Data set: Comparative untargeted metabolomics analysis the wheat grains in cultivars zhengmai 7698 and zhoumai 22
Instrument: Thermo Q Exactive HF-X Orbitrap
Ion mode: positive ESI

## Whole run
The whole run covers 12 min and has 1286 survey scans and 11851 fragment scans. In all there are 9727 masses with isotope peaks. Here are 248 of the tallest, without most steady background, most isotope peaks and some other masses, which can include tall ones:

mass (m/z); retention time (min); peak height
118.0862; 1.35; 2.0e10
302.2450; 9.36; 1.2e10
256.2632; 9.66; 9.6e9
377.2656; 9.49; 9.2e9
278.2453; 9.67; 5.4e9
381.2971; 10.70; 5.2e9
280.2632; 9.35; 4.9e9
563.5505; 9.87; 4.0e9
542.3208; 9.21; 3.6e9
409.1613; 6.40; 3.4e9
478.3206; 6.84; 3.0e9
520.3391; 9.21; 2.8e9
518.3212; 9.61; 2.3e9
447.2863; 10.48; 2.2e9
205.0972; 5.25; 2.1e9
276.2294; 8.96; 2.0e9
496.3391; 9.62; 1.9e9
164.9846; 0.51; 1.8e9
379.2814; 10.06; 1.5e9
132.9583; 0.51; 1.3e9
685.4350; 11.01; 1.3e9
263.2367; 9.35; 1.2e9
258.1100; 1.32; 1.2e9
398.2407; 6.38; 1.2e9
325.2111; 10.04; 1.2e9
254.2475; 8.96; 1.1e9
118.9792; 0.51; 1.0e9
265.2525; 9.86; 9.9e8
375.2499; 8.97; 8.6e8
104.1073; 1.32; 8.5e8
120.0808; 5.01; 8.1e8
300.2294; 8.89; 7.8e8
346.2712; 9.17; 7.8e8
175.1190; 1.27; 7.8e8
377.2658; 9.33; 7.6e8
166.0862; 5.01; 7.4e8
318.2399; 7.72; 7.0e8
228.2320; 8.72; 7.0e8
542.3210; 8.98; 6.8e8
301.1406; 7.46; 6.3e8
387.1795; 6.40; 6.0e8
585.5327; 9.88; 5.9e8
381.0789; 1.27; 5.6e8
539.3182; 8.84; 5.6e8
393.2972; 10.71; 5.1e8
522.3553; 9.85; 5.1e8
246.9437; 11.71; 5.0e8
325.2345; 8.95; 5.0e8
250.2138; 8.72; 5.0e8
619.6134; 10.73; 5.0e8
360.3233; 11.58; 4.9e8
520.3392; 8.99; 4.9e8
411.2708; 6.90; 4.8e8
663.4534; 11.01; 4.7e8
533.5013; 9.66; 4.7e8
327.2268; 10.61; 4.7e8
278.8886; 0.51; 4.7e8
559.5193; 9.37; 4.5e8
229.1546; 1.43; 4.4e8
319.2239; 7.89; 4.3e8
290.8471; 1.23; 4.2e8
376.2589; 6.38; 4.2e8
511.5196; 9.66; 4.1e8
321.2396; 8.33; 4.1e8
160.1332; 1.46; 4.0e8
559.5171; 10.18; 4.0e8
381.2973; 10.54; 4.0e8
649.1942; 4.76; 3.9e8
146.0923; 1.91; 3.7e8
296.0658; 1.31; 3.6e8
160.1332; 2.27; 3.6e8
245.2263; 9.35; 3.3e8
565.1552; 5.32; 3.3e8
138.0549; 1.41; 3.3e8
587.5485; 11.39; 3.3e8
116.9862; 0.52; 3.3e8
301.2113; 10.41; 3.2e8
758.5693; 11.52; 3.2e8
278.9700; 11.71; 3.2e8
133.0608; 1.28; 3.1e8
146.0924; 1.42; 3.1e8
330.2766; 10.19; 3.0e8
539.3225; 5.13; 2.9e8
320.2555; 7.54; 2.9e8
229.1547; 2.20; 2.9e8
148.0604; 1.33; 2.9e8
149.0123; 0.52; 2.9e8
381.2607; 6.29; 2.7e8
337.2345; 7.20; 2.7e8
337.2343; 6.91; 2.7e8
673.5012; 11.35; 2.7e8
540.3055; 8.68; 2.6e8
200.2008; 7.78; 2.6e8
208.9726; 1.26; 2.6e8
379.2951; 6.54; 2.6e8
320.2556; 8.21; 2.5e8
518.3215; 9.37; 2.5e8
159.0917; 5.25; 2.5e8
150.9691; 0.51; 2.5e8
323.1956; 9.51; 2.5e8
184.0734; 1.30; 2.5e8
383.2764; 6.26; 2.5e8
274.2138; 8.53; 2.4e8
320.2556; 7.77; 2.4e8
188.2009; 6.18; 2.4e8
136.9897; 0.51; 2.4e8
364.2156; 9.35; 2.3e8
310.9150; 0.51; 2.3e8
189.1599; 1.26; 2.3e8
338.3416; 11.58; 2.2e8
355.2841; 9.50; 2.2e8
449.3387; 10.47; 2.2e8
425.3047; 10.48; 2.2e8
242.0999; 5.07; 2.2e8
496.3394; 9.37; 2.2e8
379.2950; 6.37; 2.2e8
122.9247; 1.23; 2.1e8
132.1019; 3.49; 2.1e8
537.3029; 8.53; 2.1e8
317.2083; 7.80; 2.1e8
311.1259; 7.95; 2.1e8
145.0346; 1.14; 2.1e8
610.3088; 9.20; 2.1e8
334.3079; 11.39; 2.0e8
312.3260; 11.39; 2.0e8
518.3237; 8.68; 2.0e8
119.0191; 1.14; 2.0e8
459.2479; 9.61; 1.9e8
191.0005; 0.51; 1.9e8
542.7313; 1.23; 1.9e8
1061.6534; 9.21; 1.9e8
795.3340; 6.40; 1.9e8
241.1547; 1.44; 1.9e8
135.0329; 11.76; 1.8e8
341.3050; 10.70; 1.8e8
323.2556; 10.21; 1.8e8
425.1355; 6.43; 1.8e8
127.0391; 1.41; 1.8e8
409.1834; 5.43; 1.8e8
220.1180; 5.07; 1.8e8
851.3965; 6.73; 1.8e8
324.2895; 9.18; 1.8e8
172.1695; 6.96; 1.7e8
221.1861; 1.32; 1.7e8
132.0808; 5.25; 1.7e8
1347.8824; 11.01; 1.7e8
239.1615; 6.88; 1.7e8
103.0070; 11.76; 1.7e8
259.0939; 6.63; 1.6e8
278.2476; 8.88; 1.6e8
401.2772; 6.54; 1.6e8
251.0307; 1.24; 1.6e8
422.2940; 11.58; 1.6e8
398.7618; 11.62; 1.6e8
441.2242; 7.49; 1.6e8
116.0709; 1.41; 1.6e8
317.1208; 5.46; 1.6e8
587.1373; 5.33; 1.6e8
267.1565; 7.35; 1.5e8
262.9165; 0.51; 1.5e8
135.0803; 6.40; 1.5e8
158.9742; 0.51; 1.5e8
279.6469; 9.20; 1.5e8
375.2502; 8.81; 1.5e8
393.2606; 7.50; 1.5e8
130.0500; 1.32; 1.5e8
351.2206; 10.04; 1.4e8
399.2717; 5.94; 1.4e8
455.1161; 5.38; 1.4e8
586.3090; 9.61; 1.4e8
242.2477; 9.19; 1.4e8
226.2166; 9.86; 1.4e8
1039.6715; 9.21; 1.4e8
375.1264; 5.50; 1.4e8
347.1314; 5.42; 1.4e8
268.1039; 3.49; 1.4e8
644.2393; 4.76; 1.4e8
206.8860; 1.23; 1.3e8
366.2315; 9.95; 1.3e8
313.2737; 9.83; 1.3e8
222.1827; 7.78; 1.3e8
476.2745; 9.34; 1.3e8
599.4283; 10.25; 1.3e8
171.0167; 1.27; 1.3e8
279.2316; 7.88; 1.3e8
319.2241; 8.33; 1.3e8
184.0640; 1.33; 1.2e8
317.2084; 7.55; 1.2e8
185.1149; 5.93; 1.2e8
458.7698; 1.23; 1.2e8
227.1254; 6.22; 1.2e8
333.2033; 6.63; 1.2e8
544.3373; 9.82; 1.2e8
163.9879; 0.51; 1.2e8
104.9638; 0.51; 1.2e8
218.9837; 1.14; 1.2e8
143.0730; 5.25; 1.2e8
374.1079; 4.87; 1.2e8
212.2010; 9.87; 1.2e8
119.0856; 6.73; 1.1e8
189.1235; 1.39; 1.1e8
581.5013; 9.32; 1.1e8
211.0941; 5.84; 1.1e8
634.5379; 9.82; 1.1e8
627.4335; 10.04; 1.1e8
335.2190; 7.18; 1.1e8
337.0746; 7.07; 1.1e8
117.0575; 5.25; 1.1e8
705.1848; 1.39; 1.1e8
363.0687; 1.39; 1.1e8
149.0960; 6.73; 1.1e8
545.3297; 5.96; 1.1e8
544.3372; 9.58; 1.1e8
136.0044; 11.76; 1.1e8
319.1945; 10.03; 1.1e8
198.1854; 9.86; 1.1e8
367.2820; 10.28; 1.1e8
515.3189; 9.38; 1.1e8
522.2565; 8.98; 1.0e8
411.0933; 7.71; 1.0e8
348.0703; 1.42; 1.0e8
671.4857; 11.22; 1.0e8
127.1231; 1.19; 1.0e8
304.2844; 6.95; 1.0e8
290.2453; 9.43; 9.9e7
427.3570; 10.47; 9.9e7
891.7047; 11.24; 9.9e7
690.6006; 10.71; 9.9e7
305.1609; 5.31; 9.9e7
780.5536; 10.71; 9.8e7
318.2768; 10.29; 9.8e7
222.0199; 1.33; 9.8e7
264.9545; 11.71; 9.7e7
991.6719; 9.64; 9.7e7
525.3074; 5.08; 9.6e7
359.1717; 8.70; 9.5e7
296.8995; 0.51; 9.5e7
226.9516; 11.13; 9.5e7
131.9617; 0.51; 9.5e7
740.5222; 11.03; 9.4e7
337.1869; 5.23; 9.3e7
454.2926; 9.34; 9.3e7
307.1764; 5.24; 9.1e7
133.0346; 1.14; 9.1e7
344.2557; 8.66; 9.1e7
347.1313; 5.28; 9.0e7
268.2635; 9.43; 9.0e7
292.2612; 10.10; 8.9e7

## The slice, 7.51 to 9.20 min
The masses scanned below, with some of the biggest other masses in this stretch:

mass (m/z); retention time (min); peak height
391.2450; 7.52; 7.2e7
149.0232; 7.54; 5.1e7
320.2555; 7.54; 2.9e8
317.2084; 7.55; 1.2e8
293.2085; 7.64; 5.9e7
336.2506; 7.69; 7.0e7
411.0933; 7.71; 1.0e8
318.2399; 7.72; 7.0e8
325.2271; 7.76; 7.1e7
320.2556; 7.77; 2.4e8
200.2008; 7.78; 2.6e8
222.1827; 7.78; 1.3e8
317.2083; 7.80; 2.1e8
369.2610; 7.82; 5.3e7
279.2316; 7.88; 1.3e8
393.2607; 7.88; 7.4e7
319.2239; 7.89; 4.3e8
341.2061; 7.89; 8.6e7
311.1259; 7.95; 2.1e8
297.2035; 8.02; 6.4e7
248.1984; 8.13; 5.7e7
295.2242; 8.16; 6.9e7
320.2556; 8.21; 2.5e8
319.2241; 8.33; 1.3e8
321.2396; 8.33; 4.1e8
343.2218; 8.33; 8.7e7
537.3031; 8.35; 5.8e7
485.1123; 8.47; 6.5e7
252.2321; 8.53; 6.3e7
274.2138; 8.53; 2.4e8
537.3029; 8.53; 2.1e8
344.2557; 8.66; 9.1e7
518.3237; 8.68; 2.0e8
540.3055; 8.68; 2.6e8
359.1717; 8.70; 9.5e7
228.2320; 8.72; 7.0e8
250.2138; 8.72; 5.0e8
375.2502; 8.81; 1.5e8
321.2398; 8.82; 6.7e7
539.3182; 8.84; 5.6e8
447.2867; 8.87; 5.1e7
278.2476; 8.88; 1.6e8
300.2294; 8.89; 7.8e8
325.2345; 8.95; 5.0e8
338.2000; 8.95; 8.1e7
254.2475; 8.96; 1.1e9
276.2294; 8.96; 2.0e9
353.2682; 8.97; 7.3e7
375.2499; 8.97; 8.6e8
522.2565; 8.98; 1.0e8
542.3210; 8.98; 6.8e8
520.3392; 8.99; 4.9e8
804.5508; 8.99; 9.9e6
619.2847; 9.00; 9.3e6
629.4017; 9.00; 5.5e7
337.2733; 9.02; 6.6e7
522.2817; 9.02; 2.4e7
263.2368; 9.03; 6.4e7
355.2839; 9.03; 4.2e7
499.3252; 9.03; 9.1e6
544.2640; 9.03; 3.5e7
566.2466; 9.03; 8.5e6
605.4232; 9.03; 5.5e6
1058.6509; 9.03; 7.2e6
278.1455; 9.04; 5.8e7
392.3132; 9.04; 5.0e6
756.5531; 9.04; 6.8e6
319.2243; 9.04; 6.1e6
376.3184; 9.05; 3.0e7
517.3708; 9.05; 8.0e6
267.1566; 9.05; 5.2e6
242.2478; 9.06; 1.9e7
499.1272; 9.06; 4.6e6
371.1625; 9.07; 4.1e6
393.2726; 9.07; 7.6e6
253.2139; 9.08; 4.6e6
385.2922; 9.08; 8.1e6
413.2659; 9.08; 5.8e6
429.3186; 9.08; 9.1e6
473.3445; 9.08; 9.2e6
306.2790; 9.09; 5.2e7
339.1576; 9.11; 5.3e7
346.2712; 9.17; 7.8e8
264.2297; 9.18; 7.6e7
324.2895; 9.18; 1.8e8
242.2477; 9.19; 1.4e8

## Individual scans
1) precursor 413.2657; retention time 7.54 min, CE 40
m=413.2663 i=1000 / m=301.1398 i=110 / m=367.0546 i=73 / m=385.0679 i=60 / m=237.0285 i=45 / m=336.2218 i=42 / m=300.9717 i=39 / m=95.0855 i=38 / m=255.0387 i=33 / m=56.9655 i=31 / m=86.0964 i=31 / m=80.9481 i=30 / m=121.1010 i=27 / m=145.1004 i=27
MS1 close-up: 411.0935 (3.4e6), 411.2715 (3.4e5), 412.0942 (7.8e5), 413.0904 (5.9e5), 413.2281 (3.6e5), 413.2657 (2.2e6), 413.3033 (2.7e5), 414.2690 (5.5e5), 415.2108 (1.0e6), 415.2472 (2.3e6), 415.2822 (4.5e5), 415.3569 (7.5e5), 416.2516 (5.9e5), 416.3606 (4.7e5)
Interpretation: By mass alone: 121.1010 C9H13+, 95.0855 C7H11+, 86.0964 C5H12N+. Often a marker: 86.0964 (leucine or isoleucine immonium); isomers are possible.

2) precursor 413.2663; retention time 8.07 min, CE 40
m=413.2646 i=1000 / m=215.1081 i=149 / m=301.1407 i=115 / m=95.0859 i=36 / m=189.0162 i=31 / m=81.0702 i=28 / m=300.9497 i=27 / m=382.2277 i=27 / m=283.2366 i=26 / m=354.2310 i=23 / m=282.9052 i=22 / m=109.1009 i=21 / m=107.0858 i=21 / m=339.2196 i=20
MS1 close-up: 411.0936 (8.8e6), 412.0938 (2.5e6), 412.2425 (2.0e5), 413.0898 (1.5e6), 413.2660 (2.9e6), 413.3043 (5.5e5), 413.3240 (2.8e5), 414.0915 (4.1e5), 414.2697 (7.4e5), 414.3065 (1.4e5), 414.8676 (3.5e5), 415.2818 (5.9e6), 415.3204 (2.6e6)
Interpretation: By mass alone: 109.1009 C8H13+, 107.0858 C8H11+, 95.0859 C7H11+, 81.0702 C6H9+.

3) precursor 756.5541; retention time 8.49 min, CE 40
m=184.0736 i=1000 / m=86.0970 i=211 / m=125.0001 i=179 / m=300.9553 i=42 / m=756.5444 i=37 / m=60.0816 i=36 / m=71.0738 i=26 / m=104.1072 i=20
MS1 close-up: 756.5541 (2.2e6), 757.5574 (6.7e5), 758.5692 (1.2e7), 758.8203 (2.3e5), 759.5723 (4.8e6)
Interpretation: Lipid: PC 34:3 (C42H78NO8P, [M+H]+).
Peaks:
86.0970 C5H12N+
125.0001 C2H6O4P+
184.0736 C5H15NO4P+

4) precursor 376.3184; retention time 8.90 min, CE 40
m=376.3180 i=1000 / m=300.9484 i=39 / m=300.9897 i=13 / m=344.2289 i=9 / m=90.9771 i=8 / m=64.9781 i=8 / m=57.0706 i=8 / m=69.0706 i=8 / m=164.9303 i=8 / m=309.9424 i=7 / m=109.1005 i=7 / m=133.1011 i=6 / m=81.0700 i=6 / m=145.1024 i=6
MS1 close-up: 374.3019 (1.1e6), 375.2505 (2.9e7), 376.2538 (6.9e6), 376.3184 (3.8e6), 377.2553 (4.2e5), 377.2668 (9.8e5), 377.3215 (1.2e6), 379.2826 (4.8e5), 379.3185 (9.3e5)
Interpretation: By mass alone: 133.1011 C10H13+, 81.0700 C6H9+, 69.0706 C5H9+, 57.0706 C4H9+. The spectrum may be mixed.

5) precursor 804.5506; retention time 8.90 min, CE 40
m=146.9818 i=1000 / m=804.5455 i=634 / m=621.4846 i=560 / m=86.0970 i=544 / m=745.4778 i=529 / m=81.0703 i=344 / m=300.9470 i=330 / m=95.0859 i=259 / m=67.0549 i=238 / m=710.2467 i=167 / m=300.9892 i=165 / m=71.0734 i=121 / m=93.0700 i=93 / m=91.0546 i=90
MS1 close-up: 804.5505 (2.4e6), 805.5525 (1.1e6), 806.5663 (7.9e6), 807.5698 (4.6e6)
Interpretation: Neutral losses: C3H9N to 745.4778. By mass alone: 95.0859 C7H11+, 93.0700 C7H9+, 91.0546 C7H7+, 86.0970 C5H12N+, 81.0703 C6H9+, 67.0549 C5H7+. Often a marker: 86.0970 (leucine or isoleucine immonium); isomers are possible. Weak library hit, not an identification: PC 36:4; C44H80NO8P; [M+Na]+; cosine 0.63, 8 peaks. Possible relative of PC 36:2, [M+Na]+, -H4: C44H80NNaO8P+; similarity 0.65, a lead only.

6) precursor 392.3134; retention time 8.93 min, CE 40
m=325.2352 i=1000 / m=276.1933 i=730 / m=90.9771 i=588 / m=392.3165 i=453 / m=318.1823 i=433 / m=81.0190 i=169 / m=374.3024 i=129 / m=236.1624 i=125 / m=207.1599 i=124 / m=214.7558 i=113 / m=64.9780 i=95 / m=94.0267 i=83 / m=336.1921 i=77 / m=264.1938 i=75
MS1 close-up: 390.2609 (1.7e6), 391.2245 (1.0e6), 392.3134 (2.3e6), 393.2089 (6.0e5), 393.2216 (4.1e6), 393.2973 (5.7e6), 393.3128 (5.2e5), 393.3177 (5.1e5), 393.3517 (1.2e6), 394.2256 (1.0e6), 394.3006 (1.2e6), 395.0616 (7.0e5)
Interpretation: Unassigned.

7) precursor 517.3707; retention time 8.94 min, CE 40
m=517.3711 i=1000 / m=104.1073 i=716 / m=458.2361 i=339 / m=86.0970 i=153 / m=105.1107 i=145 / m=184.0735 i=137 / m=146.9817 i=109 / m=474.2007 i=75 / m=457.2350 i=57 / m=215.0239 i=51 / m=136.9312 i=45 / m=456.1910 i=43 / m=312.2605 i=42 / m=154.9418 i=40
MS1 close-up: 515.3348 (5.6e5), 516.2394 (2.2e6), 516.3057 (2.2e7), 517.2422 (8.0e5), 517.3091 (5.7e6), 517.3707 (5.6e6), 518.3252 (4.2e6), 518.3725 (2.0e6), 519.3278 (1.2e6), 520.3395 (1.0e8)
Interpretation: By mass alone: 104.1073 C5H14NO+, 86.0970 C5H12N+. Often a marker: 104.1073 (choline); isomers are possible. The spectrum may be mixed.

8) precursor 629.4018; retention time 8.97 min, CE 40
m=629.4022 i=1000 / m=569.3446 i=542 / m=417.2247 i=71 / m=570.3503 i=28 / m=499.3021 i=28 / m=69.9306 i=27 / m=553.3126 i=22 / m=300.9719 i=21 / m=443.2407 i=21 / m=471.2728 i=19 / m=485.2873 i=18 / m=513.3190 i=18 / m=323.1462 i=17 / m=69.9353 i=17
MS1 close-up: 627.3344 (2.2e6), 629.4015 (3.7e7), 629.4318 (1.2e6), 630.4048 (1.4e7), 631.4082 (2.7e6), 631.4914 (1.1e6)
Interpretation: Ranked ion formulas (unconfirmed): C32H57N2O10+ 0.51. The first would be C32H56N2O10 as [M+H]+. If C32H57N2O10+: fragment formulas: 569.3446 C29H49N2O9+, 499.3021 C25H43N2O8+, 417.2247 C19H33N2O8+.

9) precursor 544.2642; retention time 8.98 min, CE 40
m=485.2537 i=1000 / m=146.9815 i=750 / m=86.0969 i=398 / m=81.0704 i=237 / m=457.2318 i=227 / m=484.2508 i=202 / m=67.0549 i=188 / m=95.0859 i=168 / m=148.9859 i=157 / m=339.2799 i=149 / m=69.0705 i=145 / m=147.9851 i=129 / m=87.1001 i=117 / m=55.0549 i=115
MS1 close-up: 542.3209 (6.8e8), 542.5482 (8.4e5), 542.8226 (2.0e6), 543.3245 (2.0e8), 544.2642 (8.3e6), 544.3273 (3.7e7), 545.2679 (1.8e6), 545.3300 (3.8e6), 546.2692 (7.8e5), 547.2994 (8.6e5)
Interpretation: A weak lead: LPS 18:2, C24H44NO9P, [M+Na]+. Confidence 0.67. The spectrum may be mixed.
Peaks:
55.0549 C4H7+
67.0549 C5H7+
69.0705 C5H9+
81.0704 C6H9+
86.0969 C5H12N+
95.0859 C7H11+
146.9815 C2H5NaO4P+

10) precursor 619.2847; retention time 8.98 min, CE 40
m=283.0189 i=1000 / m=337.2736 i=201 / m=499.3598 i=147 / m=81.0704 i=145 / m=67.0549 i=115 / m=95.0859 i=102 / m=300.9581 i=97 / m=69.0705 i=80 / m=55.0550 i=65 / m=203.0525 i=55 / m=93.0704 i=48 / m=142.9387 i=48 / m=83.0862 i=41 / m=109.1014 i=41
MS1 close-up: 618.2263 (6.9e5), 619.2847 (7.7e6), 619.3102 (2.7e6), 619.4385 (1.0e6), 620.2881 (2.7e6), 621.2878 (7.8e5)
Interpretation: Likely the lipid LPI 18:2 (C27H49O12P, [M+Na]+). Confidence 0.89.
Peaks:
55.0550 C4H7+
67.0549 C5H7+
69.0705 C5H9+
81.0704 C6H9+
83.0862 C6H11+
93.0704 C7H9+
95.0859 C7H11+
109.1014 C8H13+
203.0525 C6H12NaO6+
283.0189 C6H13NaO9P+
300.9581 C4H7NaO12P+

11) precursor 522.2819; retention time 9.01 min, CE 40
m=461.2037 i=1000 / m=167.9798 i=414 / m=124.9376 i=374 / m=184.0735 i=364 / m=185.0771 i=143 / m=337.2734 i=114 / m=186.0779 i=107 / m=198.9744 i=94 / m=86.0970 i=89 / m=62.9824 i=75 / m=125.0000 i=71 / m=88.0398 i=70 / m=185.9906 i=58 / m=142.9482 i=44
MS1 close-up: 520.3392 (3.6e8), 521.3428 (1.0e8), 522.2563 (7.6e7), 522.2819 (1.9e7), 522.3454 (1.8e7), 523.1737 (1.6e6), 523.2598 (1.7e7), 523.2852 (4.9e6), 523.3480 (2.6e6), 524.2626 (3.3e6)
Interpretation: Appears at about the same time as scan 9, and the two masses fit one molecule, C24H44NO9P, as [M+Na]+ there and [M+H]+ here. That would make the ion C24H45NO9P+.

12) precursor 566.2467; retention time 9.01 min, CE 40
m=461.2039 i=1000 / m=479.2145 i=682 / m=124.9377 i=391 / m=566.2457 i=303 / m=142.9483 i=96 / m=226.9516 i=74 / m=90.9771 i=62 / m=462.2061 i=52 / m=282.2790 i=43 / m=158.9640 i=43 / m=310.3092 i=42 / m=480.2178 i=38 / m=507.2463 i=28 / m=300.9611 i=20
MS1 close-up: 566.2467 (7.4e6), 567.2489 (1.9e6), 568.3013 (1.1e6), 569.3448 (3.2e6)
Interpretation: Comes out with scan 9, and the two masses fit one molecule, C24H44NO9P, as [M+Na]+ there and [M+2Na-H]+ here. From this scan alone: Ion formula probably C28H35F3N3O6+. The call may need more than this one scan. Confidence 0.77.
Peaks:
479.2145 C28H29F2N2O3+
566.2457 C28H35F3N3O6+ precursor

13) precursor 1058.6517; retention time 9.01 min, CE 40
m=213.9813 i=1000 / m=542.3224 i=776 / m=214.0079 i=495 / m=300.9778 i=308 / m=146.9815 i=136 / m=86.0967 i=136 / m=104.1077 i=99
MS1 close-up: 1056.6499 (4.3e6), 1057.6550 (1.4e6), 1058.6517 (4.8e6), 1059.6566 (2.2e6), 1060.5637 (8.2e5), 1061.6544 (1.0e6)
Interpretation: By mass alone: 104.1077 C5H14NO+, 86.0967 C5H12N+.

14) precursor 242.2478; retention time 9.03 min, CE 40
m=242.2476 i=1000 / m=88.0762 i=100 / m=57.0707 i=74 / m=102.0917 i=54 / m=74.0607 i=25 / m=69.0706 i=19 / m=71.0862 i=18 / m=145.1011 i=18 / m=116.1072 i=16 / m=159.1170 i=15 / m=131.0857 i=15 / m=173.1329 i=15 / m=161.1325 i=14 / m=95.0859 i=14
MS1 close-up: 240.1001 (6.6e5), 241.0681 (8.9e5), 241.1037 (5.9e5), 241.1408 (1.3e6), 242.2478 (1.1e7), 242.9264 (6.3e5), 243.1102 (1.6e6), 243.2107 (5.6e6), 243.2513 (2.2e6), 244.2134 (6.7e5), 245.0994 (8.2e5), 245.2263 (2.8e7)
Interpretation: [M+H]+ of C15H31NO; a weak lead is Pentadecanamide, CCCCCCCCCCCCCCC(N)=O or something close to it. Confidence 0.52.
Peaks:
57.0707 C4H9+
69.0706 C5H9+
71.0862 C5H11+
74.0607 C3H8NO+
88.0762 C4H10NO+
95.0859 C7H11+
102.0917 C5H12NO+
116.1072 C6H14NO+
242.2476 C15H32NO+ precursor
Possible structures for C15H31NO [M+H]+ (probability):
Pentadecanamide, CCCCCCCCCCCCCCC(N)=O 0.29
other 0.71

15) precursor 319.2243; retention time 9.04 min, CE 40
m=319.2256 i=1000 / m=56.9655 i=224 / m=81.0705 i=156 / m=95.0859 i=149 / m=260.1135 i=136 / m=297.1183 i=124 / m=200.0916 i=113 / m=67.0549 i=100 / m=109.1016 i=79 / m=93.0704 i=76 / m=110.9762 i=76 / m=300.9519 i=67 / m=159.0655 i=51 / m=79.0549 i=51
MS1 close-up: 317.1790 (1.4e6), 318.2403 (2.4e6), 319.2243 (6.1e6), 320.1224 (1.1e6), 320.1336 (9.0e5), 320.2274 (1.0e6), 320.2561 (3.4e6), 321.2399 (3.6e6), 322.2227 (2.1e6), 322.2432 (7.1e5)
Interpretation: By mass alone: 109.1016 C8H13+, 95.0859 C7H11+, 93.0704 C7H9+, 81.0705 C6H9+, 79.0549 C6H7+, 67.0549 C5H7+.

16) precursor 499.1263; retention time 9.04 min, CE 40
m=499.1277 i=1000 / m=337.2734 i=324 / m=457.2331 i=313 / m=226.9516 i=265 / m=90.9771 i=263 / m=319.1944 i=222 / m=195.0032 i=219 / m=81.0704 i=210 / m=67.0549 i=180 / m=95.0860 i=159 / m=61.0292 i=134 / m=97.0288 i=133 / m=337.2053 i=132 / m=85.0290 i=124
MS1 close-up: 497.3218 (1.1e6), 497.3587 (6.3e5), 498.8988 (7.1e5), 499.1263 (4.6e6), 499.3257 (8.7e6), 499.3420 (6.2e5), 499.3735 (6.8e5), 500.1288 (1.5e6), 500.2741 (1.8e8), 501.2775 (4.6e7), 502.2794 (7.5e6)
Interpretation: By mass alone: 97.0288 C5H5O2+, 95.0860 C7H11+, 85.0290 C4H5O2+, 81.0704 C6H9+, 67.0549 C5H7+, 61.0292 C2H5O2+. The spectrum may be mixed.

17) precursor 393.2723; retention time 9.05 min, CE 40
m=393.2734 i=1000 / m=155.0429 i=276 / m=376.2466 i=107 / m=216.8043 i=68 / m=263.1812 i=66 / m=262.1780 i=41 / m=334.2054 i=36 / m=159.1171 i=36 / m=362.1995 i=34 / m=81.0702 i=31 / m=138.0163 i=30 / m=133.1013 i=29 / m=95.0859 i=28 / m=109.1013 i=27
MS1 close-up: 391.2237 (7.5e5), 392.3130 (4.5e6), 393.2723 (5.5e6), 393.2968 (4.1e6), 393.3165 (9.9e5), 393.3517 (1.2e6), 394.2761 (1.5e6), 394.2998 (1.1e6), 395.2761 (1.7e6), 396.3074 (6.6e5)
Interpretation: Likely 4-amino-2-(hexadecanoylamino)-4-oxobutanoic acid, CCCCCCCCCCCCCCCC(=O)NC(CC(N)=O)C(=O)O or a close isomer (C20H38N2O4, [M+Na]+). Confidence 0.75. The spectrum may be mixed.
Peaks:
81.0702 C6H9+
95.0859 C7H11+
109.1013 C8H13+
133.1013 C10H13+
138.0163 C4H5NNaO3+
155.0429 C4H8N2NaO3+
159.1171 C12H15+
262.1780 C14H25NNaO2+
376.2466 C20H35NNaO4+ (loss of NH3)
393.2734 C20H38N2NaO4+ precursor
Possible structures for C20H38N2O4 [M+Na]+ (probability):
4-amino-2-(hexadecanoylamino)-4-oxobutanoic acid, CCCCCCCCCCCCCCCC(=O)NC(CC(N)=O)C(=O)O 0.33
other 0.67

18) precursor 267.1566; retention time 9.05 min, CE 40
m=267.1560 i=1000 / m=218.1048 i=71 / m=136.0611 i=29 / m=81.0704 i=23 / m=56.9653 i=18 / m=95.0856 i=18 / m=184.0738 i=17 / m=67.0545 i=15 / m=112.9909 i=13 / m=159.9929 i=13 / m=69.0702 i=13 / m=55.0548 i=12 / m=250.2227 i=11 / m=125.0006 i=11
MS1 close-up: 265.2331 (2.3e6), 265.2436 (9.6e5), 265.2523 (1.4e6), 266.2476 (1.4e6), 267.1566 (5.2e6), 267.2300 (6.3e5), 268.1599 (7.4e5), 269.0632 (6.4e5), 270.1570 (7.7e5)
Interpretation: By mass alone: 95.0856 C7H11+, 81.0704 C6H9+, 69.0702 C5H9+, 67.0545 C5H7+, 55.0548 C4H7+.

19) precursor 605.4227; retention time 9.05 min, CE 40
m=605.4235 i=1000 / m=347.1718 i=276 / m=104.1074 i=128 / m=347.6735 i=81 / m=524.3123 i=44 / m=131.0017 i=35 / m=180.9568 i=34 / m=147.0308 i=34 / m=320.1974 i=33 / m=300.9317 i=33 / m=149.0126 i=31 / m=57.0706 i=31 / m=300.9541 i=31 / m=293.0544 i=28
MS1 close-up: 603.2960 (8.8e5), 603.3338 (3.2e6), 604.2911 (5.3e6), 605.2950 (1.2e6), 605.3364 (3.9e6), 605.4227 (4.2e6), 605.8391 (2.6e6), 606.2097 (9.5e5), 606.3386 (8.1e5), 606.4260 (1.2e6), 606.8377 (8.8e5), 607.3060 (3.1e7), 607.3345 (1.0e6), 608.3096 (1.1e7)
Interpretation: By mass alone: 104.1074 C5H14NO+, 57.0706 C4H9+. Often a marker: 104.1074 (choline); isomers are possible. The spectrum may be mixed.

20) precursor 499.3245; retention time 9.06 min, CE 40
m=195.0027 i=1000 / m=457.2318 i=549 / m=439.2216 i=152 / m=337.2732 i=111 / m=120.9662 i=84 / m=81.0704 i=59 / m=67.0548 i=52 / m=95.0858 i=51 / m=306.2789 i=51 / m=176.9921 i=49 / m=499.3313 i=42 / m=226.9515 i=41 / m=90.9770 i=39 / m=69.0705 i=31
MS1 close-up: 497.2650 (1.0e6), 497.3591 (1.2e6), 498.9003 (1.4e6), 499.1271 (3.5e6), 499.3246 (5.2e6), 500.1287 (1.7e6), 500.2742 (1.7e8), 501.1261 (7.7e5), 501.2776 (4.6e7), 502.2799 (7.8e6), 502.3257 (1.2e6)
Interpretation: Neutral losses: C6H10O5 to 337.2732. By mass alone: 95.0858 C7H11+, 81.0704 C6H9+, 67.0548 C5H7+.

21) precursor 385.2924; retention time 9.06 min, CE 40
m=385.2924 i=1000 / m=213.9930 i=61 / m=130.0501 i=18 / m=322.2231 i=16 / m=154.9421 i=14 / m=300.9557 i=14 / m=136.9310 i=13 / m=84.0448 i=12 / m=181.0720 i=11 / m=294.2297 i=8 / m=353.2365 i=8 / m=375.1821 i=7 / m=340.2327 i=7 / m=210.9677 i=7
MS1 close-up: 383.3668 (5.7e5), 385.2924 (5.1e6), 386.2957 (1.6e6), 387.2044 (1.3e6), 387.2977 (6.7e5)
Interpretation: Neutral losses: C3H9NO2 to 294.2297. By mass alone: 130.0501 C5H8NO3+, 84.0448 C4H6NO+. Often a marker: 84.0448 (glutamate or glutamine fragment); isomers are possible.

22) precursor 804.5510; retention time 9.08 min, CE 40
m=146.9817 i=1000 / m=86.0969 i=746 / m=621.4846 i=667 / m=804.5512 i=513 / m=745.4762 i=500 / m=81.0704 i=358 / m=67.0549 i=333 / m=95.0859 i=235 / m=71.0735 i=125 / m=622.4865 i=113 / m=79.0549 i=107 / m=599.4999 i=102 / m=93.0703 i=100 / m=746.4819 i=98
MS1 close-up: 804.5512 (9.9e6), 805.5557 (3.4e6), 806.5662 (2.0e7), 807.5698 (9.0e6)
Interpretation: A weak lead: PC 36:4, C44H80NO8P, [M+Na]+. Confidence 0.59.
Peaks:
67.0549 C5H7+
79.0549 C6H7+
81.0704 C6H9+
86.0969 C5H12N+
93.0703 C7H9+
95.0859 C7H11+
146.9817 C2H5NaO4P+
804.5512 C44H80NNaO8P+ precursor

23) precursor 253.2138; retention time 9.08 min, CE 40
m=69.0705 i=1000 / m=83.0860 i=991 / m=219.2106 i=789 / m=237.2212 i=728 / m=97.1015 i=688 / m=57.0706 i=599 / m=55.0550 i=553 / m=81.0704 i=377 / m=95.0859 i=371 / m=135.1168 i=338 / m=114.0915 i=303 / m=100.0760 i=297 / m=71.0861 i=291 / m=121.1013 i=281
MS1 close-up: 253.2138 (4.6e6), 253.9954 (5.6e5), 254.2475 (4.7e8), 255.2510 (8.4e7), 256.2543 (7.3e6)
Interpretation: By mass alone: 71.0861 C5H11+, 57.0706 C4H9+.

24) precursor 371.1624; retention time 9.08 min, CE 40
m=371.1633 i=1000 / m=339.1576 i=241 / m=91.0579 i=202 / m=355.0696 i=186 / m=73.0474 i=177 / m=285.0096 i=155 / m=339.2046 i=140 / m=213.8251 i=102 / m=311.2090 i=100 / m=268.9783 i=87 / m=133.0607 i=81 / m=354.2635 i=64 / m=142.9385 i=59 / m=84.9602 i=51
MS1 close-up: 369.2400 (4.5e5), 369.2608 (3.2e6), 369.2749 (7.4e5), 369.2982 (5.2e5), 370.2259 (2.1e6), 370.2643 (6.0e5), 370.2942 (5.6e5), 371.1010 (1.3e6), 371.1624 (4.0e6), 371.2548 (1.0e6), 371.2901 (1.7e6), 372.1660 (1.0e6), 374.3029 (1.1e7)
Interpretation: No confident match or formula. The spectrum may be mixed.

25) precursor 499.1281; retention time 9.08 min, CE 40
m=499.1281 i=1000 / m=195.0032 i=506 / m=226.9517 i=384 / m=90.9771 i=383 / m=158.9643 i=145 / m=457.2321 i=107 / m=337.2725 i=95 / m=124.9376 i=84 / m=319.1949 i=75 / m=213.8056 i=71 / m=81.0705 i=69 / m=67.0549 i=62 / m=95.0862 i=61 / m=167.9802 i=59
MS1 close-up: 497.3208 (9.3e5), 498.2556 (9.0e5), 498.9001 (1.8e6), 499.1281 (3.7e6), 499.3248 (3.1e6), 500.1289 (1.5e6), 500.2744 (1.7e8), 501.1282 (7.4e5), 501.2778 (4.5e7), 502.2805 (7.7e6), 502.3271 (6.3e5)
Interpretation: By mass alone: 95.0862 C7H11+, 81.0705 C6H9+, 67.0549 C5H7+. The spectrum may be mixed.

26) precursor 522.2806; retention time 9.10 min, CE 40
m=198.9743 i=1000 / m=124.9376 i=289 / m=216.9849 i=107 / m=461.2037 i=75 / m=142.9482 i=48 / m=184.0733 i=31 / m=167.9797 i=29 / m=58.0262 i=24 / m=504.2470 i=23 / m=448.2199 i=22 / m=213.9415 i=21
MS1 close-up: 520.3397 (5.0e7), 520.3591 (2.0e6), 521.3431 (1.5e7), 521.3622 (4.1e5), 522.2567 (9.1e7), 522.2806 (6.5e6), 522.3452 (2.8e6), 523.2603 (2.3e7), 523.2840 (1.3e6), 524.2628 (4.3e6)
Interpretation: Comes out with scan 9, and together they fit one molecule, C24H44NO9P, as [M+Na]+ there and [M+H]+ here. Without that clue: Ion formula probably C22H46NNaO9P+. Another ion of the same compound would help confirm this. The spectrum may be mixed.

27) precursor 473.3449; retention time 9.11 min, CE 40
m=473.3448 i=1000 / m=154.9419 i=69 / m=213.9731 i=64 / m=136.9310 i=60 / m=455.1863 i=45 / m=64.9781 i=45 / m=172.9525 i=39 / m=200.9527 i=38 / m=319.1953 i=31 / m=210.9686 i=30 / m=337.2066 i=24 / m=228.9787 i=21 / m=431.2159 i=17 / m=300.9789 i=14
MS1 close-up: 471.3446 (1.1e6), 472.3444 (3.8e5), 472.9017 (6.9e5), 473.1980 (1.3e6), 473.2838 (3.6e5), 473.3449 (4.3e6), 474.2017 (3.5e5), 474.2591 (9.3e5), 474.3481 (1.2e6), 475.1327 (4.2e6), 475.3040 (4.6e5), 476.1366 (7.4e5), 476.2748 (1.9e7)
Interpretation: Not annotated.

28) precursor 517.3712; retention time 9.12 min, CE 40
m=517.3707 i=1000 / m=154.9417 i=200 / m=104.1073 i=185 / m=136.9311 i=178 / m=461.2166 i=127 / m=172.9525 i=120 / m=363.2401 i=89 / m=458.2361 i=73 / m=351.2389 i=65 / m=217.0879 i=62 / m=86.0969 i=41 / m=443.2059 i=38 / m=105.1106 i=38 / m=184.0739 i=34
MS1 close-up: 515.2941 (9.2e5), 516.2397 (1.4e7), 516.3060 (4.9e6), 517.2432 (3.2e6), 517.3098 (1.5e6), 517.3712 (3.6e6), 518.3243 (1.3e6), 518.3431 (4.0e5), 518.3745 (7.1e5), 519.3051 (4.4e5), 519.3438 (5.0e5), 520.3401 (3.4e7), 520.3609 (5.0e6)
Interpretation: By mass alone: 104.1073 C5H14NO+, 86.0969 C5H12N+. Often a marker: 104.1073 (choline); isomers are possible. The spectrum may be mixed.

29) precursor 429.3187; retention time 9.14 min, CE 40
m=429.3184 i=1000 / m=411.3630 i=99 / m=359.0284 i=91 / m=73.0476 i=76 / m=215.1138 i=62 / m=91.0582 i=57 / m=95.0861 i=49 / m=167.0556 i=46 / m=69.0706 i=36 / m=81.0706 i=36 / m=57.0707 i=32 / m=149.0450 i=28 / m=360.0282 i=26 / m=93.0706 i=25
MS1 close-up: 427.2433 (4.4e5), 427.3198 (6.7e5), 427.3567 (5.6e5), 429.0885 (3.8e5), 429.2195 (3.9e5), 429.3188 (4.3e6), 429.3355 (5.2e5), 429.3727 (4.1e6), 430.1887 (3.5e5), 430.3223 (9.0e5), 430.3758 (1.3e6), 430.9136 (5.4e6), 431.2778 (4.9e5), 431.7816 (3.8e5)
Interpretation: Likely siloxane background ion. A better scan would help confirm this. Confidence 0.93. The spectrum may be mixed.

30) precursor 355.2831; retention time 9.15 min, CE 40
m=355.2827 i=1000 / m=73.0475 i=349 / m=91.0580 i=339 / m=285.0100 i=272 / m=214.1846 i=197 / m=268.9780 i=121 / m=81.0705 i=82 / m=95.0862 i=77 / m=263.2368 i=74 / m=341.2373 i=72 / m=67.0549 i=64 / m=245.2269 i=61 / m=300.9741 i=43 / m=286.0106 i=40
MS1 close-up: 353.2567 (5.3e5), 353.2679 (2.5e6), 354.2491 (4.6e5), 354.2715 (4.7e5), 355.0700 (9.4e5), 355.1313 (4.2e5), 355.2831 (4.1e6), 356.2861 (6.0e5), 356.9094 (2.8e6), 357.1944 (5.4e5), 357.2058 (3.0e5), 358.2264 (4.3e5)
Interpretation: By mass alone: 95.0862 C7H11+, 81.0705 C6H9+, 67.0549 C5H7+.

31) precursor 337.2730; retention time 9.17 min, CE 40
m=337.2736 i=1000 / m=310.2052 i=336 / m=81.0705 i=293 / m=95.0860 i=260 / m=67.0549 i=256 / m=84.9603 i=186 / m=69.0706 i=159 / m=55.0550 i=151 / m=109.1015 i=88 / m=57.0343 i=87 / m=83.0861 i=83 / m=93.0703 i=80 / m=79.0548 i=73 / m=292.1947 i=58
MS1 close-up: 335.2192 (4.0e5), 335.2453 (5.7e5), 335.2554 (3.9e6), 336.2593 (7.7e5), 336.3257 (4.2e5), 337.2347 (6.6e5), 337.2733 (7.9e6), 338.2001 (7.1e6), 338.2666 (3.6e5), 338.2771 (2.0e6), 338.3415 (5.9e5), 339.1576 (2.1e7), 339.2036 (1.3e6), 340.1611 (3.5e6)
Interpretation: Ion formula C21H37O3+; adduct and structure open. Confidence 1.00.
Peaks:
55.0550 C4H7+
57.0343 C3H5O+
67.0549 C5H7+
69.0706 C5H9+
79.0548 C6H7+
81.0705 C6H9+
83.0861 C6H11+
93.0703 C7H9+
95.0860 C7H11+
109.1015 C8H13+
337.2736 C21H37O3+ precursor

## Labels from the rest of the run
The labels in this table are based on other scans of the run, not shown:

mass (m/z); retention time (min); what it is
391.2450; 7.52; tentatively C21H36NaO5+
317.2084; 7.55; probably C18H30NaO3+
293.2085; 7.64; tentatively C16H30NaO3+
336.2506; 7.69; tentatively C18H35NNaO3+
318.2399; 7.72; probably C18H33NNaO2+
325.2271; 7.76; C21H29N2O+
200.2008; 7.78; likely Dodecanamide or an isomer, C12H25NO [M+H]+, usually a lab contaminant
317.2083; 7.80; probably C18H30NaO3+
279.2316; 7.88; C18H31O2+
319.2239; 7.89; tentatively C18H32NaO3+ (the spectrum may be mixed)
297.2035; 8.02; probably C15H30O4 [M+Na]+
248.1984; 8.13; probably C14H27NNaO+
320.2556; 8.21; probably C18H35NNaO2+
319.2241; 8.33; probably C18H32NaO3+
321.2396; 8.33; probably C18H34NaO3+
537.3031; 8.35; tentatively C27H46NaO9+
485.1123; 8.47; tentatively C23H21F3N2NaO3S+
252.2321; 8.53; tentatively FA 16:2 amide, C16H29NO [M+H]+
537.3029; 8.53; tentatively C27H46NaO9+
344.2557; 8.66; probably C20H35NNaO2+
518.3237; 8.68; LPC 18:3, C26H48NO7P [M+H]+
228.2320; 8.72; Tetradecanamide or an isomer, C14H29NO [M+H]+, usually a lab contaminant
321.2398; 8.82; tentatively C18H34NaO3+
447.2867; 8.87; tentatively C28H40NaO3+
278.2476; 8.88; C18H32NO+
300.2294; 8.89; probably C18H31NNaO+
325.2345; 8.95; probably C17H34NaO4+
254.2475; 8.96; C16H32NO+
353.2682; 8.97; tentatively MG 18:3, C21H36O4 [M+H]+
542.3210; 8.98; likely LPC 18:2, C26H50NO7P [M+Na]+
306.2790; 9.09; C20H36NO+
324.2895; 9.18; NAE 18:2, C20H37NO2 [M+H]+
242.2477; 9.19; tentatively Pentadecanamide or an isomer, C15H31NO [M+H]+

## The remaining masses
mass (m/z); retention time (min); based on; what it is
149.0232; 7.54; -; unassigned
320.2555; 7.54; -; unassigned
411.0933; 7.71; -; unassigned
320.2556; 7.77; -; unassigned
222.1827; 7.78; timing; probably [M+Na]+ of the molecule that gives 200.2008 (likely Dodecanamide or an isomer), usually a lab contaminant
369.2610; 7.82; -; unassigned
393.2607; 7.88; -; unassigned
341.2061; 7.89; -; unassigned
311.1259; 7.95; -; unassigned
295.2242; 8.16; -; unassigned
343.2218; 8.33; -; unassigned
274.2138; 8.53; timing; probably [M+Na]+ of the molecule that gives 252.2321 (tentatively FA 16:2 amide)
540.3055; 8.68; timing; probably [M+Na]+ of the molecule that gives 518.3237 (LPC 18:3)
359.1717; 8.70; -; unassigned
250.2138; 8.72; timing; probably [M+Na]+ of the molecule that gives 228.2320 (Tetradecanamide or an isomer), usually a lab contaminant
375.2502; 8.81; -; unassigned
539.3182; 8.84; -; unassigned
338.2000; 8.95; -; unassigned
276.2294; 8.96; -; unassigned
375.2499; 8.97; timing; probably [M+Na]+ of the molecule that gives 353.2682 (tentatively MG 18:3)
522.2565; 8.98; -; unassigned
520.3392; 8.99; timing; probably [M+H]+ of the molecule that gives 542.3210 (likely LPC 18:2)
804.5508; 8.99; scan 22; tentatively PC 36:4, C44H80NO8P [M+Na]+
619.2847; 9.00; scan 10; likely LPI 18:2, C27H49O12P [M+Na]+
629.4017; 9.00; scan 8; unassigned
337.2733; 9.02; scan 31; C21H37O3+
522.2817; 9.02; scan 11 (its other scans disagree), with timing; probably [M+H]+ of the molecule that gives 544.2640 (tentatively LPS 18:2)
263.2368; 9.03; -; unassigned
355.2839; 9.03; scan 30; unassigned
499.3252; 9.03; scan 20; unassigned
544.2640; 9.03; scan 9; tentatively LPS 18:2, C24H44NO9P [M+Na]+ (the spectrum may be mixed)
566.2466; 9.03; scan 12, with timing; tentatively C28H35F3N3O6+, though it may just be [M+2Na-H]+ of the molecule that gives 544.2640 (tentatively LPS 18:2)
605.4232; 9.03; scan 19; unassigned
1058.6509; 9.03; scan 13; unassigned
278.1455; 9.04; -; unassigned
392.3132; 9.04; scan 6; unassigned
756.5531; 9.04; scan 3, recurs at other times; PC 34:3, C42H78NO8P [M+H]+ (perhaps background, or a peak's tail)
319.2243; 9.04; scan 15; unassigned
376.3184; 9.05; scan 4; unassigned
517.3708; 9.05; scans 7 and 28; unassigned
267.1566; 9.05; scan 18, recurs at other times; unassigned (perhaps background, or a peak's tail)
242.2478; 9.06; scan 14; tentatively Pentadecanamide or an isomer, C15H31NO [M+H]+
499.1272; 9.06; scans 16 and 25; unassigned
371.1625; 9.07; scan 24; unassigned
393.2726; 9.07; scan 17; likely 4-amino-2-(hexadecanoylamino)-4-oxobutanoic acid or an isomer, C20H38N2O4 [M+Na]+ (the spectrum may be mixed)
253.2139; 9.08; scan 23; unassigned
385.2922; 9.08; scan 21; unassigned
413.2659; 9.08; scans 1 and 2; unassigned
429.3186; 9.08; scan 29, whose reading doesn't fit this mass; unassigned
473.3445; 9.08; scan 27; unassigned
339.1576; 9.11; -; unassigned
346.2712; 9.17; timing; probably [M+Na]+ of the molecule that gives 324.2895 (NAE 18:2)
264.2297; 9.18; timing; probably [M+Na]+ of the molecule that gives 242.2477 (tentatively Pentadecanamide or an isomer)

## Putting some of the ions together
- At 7.78 min, 2 masses probably come from one molecule, likely Dodecanamide or an isomer (C12H25NO), usually a lab contaminant: 200.2008 [M+H]+ and 222.1827 [M+Na]+.
- At 8.53 min, 2 masses probably come from one molecule, tentatively FA 16:2 amide (C16H29NO): 252.2321 [M+H]+ and 274.2138 [M+Na]+.
- At 8.68 min, 2 masses probably come from one molecule, LPC 18:3 (C26H48NO7P): 518.3237 [M+H]+ and 540.3055 [M+Na]+.
- At 8.72 min, 2 masses probably come from one molecule, Tetradecanamide or an isomer (C14H29NO), usually a lab contaminant: 228.2320 [M+H]+ and 250.2138 [M+Na]+.
- At 8.97 min, 2 masses probably come from one molecule, tentatively MG 18:3 (C21H36O4): 353.2682 [M+H]+ and 375.2499 [M+Na]+.
- At 8.98 min, 2 masses probably come from one molecule, likely LPC 18:2 (C26H50NO7P): 542.3210 [M+Na]+ and 520.3392 [M+H]+.
- At 9.03 min, 2 masses probably come from one molecule, tentatively LPS 18:2 (C24H44NO9P): 544.2640 [M+Na]+ and 522.2817 [M+H]+.
- At 9.18 min, 2 masses probably come from one molecule, NAE 18:2 (C20H37NO2): 324.2895 [M+H]+ and 346.2712 [M+Na]+.
- At 9.19 min, 2 masses probably come from one molecule, tentatively Pentadecanamide or an isomer (C15H31NO): 242.2477 [M+H]+ and 264.2297 [M+Na]+.